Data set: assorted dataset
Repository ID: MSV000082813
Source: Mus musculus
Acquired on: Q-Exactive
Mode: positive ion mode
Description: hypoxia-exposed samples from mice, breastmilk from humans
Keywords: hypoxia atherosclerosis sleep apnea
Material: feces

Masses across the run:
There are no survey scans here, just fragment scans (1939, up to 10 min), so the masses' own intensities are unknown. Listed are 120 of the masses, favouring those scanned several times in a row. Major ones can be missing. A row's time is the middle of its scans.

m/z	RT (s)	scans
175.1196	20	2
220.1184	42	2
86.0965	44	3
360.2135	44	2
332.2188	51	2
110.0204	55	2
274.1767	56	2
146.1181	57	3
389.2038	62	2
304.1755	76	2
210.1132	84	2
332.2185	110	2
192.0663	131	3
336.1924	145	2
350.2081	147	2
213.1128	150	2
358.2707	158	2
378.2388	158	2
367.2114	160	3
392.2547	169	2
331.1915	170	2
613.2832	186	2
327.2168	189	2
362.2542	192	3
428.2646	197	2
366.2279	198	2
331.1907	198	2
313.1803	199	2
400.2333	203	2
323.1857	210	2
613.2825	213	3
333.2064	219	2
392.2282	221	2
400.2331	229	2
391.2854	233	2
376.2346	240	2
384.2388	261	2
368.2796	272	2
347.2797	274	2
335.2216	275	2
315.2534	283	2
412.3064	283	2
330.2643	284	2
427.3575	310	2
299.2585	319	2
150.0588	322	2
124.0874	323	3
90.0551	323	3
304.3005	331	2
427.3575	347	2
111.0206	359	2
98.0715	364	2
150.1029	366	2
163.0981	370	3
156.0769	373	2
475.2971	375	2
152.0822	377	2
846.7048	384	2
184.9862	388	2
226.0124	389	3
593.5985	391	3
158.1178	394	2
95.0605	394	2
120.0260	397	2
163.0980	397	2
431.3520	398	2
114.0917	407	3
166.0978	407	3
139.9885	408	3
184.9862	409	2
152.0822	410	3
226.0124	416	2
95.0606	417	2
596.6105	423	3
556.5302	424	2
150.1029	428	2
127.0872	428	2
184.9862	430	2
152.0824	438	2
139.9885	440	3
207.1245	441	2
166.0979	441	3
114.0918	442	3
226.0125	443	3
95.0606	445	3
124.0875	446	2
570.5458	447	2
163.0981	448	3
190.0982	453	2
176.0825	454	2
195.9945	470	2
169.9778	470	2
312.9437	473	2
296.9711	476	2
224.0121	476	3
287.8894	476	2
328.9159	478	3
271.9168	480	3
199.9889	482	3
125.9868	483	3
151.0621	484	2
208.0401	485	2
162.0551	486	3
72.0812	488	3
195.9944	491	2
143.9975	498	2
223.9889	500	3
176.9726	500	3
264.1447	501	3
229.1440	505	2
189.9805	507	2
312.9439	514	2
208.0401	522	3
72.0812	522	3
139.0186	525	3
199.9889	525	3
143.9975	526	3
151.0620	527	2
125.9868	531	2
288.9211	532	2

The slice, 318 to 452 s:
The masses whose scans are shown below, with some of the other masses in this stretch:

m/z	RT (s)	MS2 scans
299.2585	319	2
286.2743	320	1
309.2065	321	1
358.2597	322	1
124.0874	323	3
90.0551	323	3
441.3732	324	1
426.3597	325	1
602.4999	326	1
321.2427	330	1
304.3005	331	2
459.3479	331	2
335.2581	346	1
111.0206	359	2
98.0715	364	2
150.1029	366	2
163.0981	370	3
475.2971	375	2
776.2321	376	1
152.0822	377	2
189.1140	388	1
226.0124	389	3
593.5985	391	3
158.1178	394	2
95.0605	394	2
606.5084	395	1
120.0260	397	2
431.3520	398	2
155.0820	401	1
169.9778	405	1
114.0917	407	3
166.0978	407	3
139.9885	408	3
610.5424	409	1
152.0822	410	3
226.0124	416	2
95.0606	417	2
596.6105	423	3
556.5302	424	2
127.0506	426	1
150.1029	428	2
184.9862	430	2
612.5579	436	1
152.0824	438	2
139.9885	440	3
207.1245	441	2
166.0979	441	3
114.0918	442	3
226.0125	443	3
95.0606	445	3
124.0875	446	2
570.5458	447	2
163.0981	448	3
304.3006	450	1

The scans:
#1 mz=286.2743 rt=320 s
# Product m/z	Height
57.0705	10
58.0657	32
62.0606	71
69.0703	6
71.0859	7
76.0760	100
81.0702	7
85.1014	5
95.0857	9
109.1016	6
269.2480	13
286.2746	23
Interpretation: Fragments are those of a N-acylethanolamine. Mass fits NAE 15:0, C17H35NO2, as [M+H]+.
Peaks:
- 57.0705 C4H9+
- 58.0657 C3H8N+
- 62.0606 C2H8NO+
- 69.0703 C5H9+
- 71.0859 C5H11+
- 76.0760 C3H10NO+
- 81.0702 C6H9+
- 85.1014 C6H13+
- 95.0857 C7H11+
- 109.1016 C8H13+
- 269.2480 C17H33O2+ loss of NH3
- 286.2746 C17H36NO2+ (precursor)

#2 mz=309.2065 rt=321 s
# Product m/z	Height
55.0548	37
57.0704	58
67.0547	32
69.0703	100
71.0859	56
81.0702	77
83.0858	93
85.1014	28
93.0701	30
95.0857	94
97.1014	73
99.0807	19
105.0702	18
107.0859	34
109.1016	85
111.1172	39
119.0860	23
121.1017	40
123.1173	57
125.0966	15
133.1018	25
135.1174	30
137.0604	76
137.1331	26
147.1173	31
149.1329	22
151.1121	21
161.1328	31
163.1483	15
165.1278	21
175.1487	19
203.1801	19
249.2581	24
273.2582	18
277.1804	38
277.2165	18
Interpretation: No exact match. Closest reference: FA 18:3;O ([M+H]+ 295.2268), shifted by +13.9793 (+O -H2). Ion C18H29O4+, neutral C18H28O4. Treat the relationship as a lead only.
Peaks:
- 55.0548 C4H7+
- 57.0704 C4H9+
- 67.0547 C5H7+
- 69.0703 C5H9+
- 71.0859 C5H11+
- 81.0702 C6H9+
- 83.0858 C6H11+
- 85.1014 C6H13+
- 93.0701 C7H9+
- 95.0857 C7H11+
- 97.1014 C7H13+
- 99.0807 C6H11O+
- 105.0702 C8H9+
- 107.0859 C8H11+
- 109.1016 C8H13+
- 119.0860 C9H11+
- 123.1173 C9H15+
- 125.0966 C8H13O+
- 135.1174 C10H15+
- 137.0604 C8H9O2+
- 147.1173 C11H15+
- 149.1329 C11H17+
- 151.1121 C10H15O+
- 161.1328 C12H17+
- 165.1278 C11H17O+

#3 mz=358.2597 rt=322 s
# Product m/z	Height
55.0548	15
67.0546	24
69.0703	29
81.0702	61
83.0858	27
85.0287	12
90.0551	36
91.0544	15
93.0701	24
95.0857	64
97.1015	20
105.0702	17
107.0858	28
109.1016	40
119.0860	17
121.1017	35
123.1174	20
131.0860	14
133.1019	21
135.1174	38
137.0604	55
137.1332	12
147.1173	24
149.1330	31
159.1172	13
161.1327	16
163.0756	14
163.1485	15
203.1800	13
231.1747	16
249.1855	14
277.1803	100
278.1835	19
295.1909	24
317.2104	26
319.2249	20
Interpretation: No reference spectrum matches. Candidate ion formulas, none certain: C19H36NO5+ 0.87. If C19H36NO5+: fragment formulas: 295.1909 C17H27O4+, 277.1803 C17H25O3+, 249.1855 C16H25O2+, 231.1747 C16H23O+, 163.1485 C12H19+, 163.0756 C10H11O2+, 161.1327 C12H17+, 159.1172 C12H15+, 149.1330 C11H17+, 147.1173 C11H15+, 137.1332 C10H17+, 137.0604 C8H9O2+, 135.1174 C10H15+, 131.0860 C10H11+, 123.1174 C9H15+, 119.0860 C9H11+, 109.1016 C8H13+, 107.0858 C8H11+, 105.0702 C8H9+, 97.1015 C7H13+, 95.0857 C7H11+, 93.0701 C7H9+, 91.0544 C7H7+, 90.0551 C3H8NO2+, 85.0287 C4H5O2+, 83.0858 C6H11+, 81.0702 C6H9+, 69.0703 C5H9+, 67.0546 C5H7+, 55.0548 C4H7+.

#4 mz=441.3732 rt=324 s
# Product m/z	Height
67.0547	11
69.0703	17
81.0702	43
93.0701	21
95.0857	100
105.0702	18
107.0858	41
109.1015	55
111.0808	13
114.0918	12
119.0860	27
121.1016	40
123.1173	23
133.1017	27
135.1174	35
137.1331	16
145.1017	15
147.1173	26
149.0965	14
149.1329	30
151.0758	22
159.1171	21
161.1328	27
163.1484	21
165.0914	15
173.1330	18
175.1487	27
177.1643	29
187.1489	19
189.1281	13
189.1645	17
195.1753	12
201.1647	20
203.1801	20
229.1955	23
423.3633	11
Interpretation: Composition C30H49O2+; not identified further. Class: Prenol lipids.
Peaks:
- 67.0547 C5H7+
- 69.0703 C5H9+
- 81.0702 C6H9+
- 93.0701 C7H9+
- 95.0857 C7H11+
- 105.0702 C8H9+
- 107.0858 C8H11+
- 109.1015 C8H13+
- 111.0808 C7H11O+
- 119.0860 C9H11+
- 123.1173 C9H15+
- 135.1174 C10H15+
- 137.1331 C10H17+
- 145.1017 C11H13+
- 147.1173 C11H15+
- 149.0965 C10H13O+
- 149.1329 C11H17+
- 151.0758 C9H11O2+
- 159.1171 C12H15+
- 161.1328 C12H17+
- 163.1484 C12H19+
- 165.0914 C10H13O2+
- 173.1330 C13H17+
- 175.1487 C13H19+
- 177.1643 C13H21+
- 187.1489 C14H19+
- 189.1281 C13H17O+
- 189.1645 C14H21+
- 195.1753 C13H23O+
- 201.1647 C15H21+
- 203.1801 C15H23+
- 229.1955 C17H25+
- 423.3633 C30H47O+ loss of H2O
Structure candidates for C30H48O2 [M+H]+, most likely first:
- allobetulone, CC1(C)CCC23CCC4(C)C(CCC5C6(C)CCC(=O)C(C)(C)C6CCC54C)C2C1OC3 8%
- Betulinaldehyde, C=C(C)C1CCC2(C=O)CCC3(C)C(CCC4C5(C)CCC(O)C(C)(C)C5CCC43C)C12 4%
- CC1(C)CCC23CCC4(C)C(CCC5C6(C)C(=O)CCC(C)(C)C6CCC54C)C2C1OC3 4%
- C=C(C=O)C1CCC2(C)CCC3(C)C(CCC4C5(C)CCC(O)C(C)(C)C5CCC43C)C12 3%
- other 81%

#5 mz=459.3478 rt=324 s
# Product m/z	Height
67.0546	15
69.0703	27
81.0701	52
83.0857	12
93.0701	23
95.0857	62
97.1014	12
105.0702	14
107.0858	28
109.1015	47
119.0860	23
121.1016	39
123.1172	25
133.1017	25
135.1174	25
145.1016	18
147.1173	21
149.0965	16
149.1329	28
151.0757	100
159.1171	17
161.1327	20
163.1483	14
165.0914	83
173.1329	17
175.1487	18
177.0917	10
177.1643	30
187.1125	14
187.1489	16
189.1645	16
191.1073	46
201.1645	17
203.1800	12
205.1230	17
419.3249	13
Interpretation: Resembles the [M+H]+ spectrum of Ergosterol peroxide (CC(C)C(C)C=CC(C)C1CCC2C1(C)CCC1C23C=CC2(CC(O)CCC12C)OO3, m/z 429.3363); the precursor differs by +CH2O. Ion C29H47O4+, neutral C29H46O4. The link is tentative.
Peaks:
- 67.0546 C5H7+
- 69.0703 C5H9+
- 81.0701 C6H9+
- 83.0857 C6H11+
- 93.0701 C7H9+
- 95.0857 C7H11+
- 97.1014 C7H13+
- 105.0702 C8H9+
- 107.0858 C8H11+
- 109.1015 C8H13+
- 119.0860 C9H11+
- 123.1172 C9H15+
- 135.1174 C10H15+
- 145.1016 C11H13+
- 147.1173 C11H15+
- 149.0965 C10H13O+
- 149.1329 C11H17+
- 151.0757 C9H11O2+
- 159.1171 C12H15+
- 161.1327 C12H17+
- 163.1483 C12H19+
- 165.0914 C10H13O2+
- 173.1329 C13H17+
- 175.1487 C13H19+
- 177.1643 C13H21+
- 187.1125 C13H15O+
- 187.1489 C14H19+
- 191.1073 C12H15O2+
- 205.1230 C13H17O2+

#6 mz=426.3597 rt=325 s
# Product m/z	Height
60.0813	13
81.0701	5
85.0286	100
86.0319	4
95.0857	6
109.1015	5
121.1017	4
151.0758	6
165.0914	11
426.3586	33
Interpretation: Fragments are those of a acylcarnitine. Mass fits CAR 18:1, C25H47NO4, as [M+H]+.
Peaks:
- 60.0813 C3H10N+
- 81.0701 C6H9+
- 85.0286 C4H5O2+
- 95.0857 C7H11+
- 109.1015 C8H13+
- 151.0758 C9H11O2+
- 165.0914 C10H13O2+
- 426.3586 C25H48NO4+ (precursor)

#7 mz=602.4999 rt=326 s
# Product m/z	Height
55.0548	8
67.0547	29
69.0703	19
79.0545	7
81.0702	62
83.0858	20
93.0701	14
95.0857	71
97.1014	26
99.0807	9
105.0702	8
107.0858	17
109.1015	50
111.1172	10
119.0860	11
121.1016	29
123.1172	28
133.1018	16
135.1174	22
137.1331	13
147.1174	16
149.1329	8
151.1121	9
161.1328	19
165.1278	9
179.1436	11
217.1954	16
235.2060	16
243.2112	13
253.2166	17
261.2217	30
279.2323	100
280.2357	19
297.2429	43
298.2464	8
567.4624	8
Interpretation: Composition C34H68NO7+; not identified further.
Peaks:
- 55.0548 C4H7+
- 67.0547 C5H7+
- 69.0703 C5H9+
- 79.0545 C6H7+
- 81.0702 C6H9+
- 83.0858 C6H11+
- 93.0701 C7H9+
- 95.0857 C7H11+
- 97.1014 C7H13+
- 99.0807 C6H11O+
- 105.0702 C8H9+
- 107.0858 C8H11+
- 109.1015 C8H13+
- 111.1172 C8H15+
- 119.0860 C9H11+
- 123.1172 C9H15+
- 135.1174 C10H15+
- 137.1331 C10H17+
- 147.1174 C11H15+
- 149.1329 C11H17+
- 151.1121 C10H15O+
- 161.1328 C12H17+
- 165.1278 C11H17O+
- 179.1436 C12H19O+
- 217.1954 C16H25+
- 235.2060 C16H27O+
- 243.2112 C18H27+
- 253.2166 C16H29O2+
- 261.2217 C18H29O+
- 279.2323 C18H31O2+
- 297.2429 C18H33O3+
- 567.4624 C34H63O6+ loss of H2O + NH3

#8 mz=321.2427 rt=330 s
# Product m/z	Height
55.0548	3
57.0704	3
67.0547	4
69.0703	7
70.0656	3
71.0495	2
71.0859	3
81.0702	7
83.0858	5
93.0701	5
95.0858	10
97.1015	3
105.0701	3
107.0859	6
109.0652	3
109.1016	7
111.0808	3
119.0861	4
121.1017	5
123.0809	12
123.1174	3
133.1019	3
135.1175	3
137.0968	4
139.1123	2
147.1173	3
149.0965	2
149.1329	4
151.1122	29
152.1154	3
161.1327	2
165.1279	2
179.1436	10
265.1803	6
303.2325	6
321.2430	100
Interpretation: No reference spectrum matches. No confident formula. Mass differences fit H2O to 303.2325, C4H8 to 265.1803. Low-mass fragments fit 165.1279 C11H17O+, 161.1327 C12H17+, 151.1122 C10H15O+, 149.1329 C11H17+, 149.0965 C10H13O+, 147.1173 C11H15+, 139.1123 C9H15O+, 137.0968 C9H13O+, 135.1175 C10H15+, 123.1174 C9H15+, 123.0809 C8H11O+, 119.0861 C9H11+, 111.0808 C7H11O+, 109.1016 C8H13+, 109.0652 C7H9O+, 107.0859 C8H11+, 105.0701 C8H9+, 97.1015 C7H13+, 95.0858 C7H11+, 93.0701 C7H9+, 83.0858 C6H11+, 81.0702 C6H9+, 71.0859 C5H11+, 71.0495 C4H7O+, 70.0656 C4H8N+, 69.0703 C5H9+, 67.0547 C5H7+, 57.0704 C4H9+, 55.0548 C4H7+.

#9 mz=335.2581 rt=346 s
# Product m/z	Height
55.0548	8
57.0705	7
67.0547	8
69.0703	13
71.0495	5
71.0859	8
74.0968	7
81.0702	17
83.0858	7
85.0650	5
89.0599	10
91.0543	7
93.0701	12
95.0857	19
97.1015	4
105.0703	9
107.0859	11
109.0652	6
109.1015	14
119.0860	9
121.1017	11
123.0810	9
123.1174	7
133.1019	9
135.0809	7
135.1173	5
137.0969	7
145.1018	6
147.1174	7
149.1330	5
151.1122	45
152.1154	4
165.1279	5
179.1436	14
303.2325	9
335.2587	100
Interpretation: Likely formula C21H34O3 ([M+H]+, ion C21H35O3+).
Peaks:
- 55.0548 C4H7+
- 57.0705 C4H9+
- 67.0547 C5H7+
- 69.0703 C5H9+
- 71.0495 C4H7O+
- 71.0859 C5H11+
- 81.0702 C6H9+
- 83.0858 C6H11+
- 85.0650 C5H9O+
- 91.0543 C7H7+
- 93.0701 C7H9+
- 95.0857 C7H11+
- 97.1015 C7H13+
- 105.0703 C8H9+
- 107.0859 C8H11+
- 109.0652 C7H9O+
- 109.1015 C8H13+
- 119.0860 C9H11+
- 123.0810 C8H11O+
- 123.1174 C9H15+
- 135.0809 C9H11O+
- 135.1173 C10H15+
- 137.0969 C9H13O+
- 145.1018 C11H13+
- 147.1174 C11H15+
- 149.1330 C11H17+
- 151.1122 C10H15O+
- 165.1279 C11H17O+
- 179.1436 C12H19O+
- 303.2325 C20H31O2+ loss of CH4O
- 335.2587 C21H35O3+ (precursor)

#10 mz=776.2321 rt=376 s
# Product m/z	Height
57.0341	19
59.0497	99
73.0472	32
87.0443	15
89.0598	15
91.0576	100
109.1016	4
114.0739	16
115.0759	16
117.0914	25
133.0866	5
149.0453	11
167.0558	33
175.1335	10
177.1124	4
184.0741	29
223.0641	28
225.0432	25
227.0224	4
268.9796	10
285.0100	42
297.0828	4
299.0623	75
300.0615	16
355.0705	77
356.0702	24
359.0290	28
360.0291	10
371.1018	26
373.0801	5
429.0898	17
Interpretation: Reads as siloxane background ion.

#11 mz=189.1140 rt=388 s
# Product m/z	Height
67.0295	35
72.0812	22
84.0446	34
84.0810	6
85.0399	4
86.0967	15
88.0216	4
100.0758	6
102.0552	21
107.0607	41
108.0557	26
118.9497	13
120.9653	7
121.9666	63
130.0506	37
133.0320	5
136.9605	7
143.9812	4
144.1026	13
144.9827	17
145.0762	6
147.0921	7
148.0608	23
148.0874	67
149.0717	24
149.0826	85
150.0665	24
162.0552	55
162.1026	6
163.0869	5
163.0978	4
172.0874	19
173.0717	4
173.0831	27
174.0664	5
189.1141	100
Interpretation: Ion formula probably C10H13N4+.

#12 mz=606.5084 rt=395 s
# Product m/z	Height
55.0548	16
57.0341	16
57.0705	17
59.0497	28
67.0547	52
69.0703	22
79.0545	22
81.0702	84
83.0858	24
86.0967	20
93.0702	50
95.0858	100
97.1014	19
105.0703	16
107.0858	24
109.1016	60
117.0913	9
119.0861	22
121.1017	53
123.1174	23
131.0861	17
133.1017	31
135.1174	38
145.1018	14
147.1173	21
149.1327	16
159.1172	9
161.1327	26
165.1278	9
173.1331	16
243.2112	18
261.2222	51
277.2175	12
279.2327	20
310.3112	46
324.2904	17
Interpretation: Ion formula probably C37H68NO5+.
Peaks:
- 55.0548 C4H7+
- 57.0341 C3H5O+
- 57.0705 C4H9+
- 59.0497 C3H7O+
- 67.0547 C5H7+
- 69.0703 C5H9+
- 79.0545 C6H7+
- 81.0702 C6H9+
- 83.0858 C6H11+
- 93.0702 C7H9+
- 95.0858 C7H11+
- 97.1014 C7H13+
- 105.0703 C8H9+
- 107.0858 C8H11+
- 109.1016 C8H13+
- 117.0913 C6H13O2+
- 119.0861 C9H11+
- 123.1174 C9H15+
- 131.0861 C10H11+
- 135.1174 C10H15+
- 145.1018 C11H13+
- 147.1173 C11H15+
- 149.1327 C11H17+
- 159.1172 C12H15+
- 161.1327 C12H17+
- 165.1278 C11H17O+
- 173.1331 C13H17+
- 243.2112 C18H27+
- 261.2222 C18H29O+
- 277.2175 C18H29O2+
- 279.2327 C18H31O2+
- 310.3112 C20H40NO+
- 324.2904 C20H38NO2+

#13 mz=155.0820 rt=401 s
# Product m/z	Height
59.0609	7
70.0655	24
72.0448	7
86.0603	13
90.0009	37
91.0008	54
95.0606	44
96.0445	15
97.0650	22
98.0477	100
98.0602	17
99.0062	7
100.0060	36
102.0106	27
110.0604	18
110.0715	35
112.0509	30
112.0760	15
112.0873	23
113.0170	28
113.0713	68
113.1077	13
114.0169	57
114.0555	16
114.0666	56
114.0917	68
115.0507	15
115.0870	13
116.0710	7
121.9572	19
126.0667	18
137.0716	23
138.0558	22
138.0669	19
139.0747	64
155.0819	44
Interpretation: Likely formula C7H10N2O2 ([M+H]+, ion C7H11N2O2+).

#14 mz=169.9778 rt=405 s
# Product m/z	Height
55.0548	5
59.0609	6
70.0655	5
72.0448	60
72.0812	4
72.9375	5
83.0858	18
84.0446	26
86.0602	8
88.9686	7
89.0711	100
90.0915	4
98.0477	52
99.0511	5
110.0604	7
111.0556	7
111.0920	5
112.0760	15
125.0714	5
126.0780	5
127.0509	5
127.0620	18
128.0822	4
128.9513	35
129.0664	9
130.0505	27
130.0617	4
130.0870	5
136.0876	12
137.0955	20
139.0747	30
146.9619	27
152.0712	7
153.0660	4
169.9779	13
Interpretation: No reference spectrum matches. No confident formula.

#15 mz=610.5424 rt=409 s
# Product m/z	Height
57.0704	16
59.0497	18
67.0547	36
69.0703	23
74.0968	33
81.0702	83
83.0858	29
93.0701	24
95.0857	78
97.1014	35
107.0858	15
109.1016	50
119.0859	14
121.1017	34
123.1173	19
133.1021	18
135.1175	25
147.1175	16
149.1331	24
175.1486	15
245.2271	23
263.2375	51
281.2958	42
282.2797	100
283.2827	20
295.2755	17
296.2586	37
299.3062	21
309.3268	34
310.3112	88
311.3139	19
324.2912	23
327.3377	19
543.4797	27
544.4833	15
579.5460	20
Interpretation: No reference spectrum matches. Candidate ion formulas, none certain: C37H72NO5+ 0.87. If C37H72NO5+: fragments: 543.4797 C36H63O3+, 324.2912 C20H38NO2+, 310.3112 C20H40NO+, 296.2586 C18H34NO2+, 282.2797 C18H36NO+, 263.2375 C18H31O+, 245.2271 C18H29+, 175.1486 C13H19+, 149.1331 C11H17+, 147.1175 C11H15+, 135.1175 C10H15+, 123.1173 C9H15+, 119.0859 C9H11+, 109.1016 C8H13+, 107.0858 C8H11+, 97.1014 C7H13+, 95.0857 C7H11+, 93.0701 C7H9+, 83.0858 C6H11+, 81.0702 C6H9+, 69.0703 C5H9+, 67.0547 C5H7+, 59.0497 C3H7O+, 57.0704 C4H9+.

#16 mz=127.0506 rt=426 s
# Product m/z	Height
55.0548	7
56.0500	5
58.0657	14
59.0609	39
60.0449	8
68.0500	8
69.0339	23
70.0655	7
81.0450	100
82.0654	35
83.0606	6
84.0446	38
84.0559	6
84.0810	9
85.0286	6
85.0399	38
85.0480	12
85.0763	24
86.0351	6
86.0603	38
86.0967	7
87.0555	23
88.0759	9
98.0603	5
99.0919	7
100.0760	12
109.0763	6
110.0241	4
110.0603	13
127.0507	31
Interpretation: Likely formula C5H6N2O2 ([M+H]+, ion C5H7N2O2+).
Peaks:
- 55.0548 C4H7+ loss of CN2O2
- 56.0500 C3H6N+ loss of C2HNO2
- 60.0449 C2H6NO+ loss of C3HNO
- 68.0500 C4H6N+ loss of CHNO2
- 69.0339 C4H5O+ loss of CH2N2O
- 81.0450 C4H5N2+ loss of CH2O2
- 83.0606 C4H7N2+ loss of CO2
- 84.0446 C4H6NO+ loss of HNCO
- 85.0286 C4H5O2+ loss of CH2N2
- 85.0399 C3H5N2O+ loss of C2H2O
- 110.0241 C5H4NO2+ loss of NH3
- 127.0507 C5H7N2O2+ (precursor)

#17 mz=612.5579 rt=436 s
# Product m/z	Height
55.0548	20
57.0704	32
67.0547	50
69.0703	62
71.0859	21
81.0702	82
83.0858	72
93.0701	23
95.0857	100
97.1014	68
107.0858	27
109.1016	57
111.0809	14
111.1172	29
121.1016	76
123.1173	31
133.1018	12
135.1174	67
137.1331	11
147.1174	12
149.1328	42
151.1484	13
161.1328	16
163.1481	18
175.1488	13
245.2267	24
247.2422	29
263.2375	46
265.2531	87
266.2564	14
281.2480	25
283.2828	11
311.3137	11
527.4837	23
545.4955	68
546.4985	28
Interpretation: Ion formula probably C37H74NO5+.
Peaks:
- 55.0548 C4H7+
- 57.0704 C4H9+
- 67.0547 C5H7+
- 69.0703 C5H9+
- 71.0859 C5H11+
- 81.0702 C6H9+
- 83.0858 C6H11+
- 93.0701 C7H9+
- 95.0857 C7H11+
- 97.1014 C7H13+
- 107.0858 C8H11+
- 109.1016 C8H13+
- 111.0809 C7H11O+
- 111.1172 C8H15+
- 123.1173 C9H15+
- 135.1174 C10H15+
- 137.1331 C10H17+
- 147.1174 C11H15+
- 149.1328 C11H17+
- 151.1484 C11H19+
- 161.1328 C12H17+
- 163.1481 C12H19+
- 175.1488 C13H19+
- 245.2267 C18H29+
- 247.2422 C18H31+
- 263.2375 C18H31O+
- 265.2531 C18H33O+
- 281.2480 C18H33O2+
- 527.4837 C36H63O2+
- 545.4955 C36H65O3+

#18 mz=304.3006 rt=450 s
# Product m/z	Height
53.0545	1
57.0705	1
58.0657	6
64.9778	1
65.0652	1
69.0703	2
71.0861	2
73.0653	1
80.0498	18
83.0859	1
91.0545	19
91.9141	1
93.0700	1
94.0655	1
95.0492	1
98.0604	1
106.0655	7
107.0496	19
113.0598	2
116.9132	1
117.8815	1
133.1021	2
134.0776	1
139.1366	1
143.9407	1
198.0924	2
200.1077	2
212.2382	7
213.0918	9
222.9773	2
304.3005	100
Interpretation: [M]+ of C21H38N; a weak lead is Benzododecinium, CCCCCCCCCCCC[N+](C)(C)Cc1ccccc1 or something close to it.
Peaks:
- 57.0705 C4H9+
- 58.0657 C3H8N+
- 69.0703 C5H9+
- 71.0861 C5H11+
- 80.0498 C5H6N+
- 83.0859 C6H11+
- 91.0545 C7H7+
- 93.0700 C7H9+
- 94.0655 C6H8N+
- 106.0655 C7H8N+
- 212.2382 C14H30N+ loss of C7H8
- 304.3005 C21H38N+ (precursor)

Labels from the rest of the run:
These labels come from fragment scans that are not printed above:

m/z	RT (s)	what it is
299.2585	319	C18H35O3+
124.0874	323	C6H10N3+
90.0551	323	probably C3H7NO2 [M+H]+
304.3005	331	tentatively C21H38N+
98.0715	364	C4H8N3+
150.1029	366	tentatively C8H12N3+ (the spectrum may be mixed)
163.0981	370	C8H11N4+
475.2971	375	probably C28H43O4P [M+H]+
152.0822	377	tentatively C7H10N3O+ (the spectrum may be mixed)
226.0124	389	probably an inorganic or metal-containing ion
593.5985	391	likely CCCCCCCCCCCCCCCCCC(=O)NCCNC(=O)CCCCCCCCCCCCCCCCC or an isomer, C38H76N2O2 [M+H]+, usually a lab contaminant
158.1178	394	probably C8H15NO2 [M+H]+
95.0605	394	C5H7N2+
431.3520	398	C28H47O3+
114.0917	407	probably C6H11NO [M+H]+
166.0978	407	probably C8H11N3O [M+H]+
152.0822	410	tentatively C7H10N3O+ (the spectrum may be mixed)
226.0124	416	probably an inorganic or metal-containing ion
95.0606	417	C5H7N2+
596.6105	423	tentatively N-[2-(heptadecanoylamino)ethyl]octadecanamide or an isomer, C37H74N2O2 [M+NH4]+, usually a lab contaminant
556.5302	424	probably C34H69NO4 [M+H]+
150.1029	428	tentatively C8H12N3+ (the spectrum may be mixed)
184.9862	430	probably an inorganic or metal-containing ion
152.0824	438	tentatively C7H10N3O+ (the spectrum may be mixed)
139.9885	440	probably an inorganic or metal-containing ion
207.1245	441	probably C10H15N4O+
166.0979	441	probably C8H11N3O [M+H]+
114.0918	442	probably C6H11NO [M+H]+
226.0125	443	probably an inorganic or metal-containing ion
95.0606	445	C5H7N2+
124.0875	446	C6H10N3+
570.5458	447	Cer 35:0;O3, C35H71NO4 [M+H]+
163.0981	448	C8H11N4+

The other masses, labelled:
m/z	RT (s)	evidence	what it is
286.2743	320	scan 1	NAE 15:0, C17H35NO2 [M+H]+
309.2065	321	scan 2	probably C18H28O4 [M+H]+
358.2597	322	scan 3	unlabelled
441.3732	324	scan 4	C30H49O2+
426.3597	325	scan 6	CAR 18:1, C25H47NO4 [M+H]+
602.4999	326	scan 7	C34H68NO7+
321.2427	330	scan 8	unlabelled
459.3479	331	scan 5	probably C29H46O4 [M+H]+
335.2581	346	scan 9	probably C21H34O3 [M+H]+
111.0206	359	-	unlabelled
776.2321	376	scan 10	probably a siloxane background ion
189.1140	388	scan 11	tentatively C10H13N4+
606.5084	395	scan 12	tentatively C37H68NO5+
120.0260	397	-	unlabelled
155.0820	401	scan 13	probably C7H10N2O2 [M+H]+
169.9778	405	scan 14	unlabelled
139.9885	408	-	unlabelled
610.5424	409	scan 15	unlabelled
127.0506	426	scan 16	probably C5H6N2O2 [M+H]+
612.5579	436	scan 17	tentatively C37H74NO5+
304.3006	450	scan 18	tentatively Benzododecinium or an isomer, C21H38N [M]+, usually a lab contaminant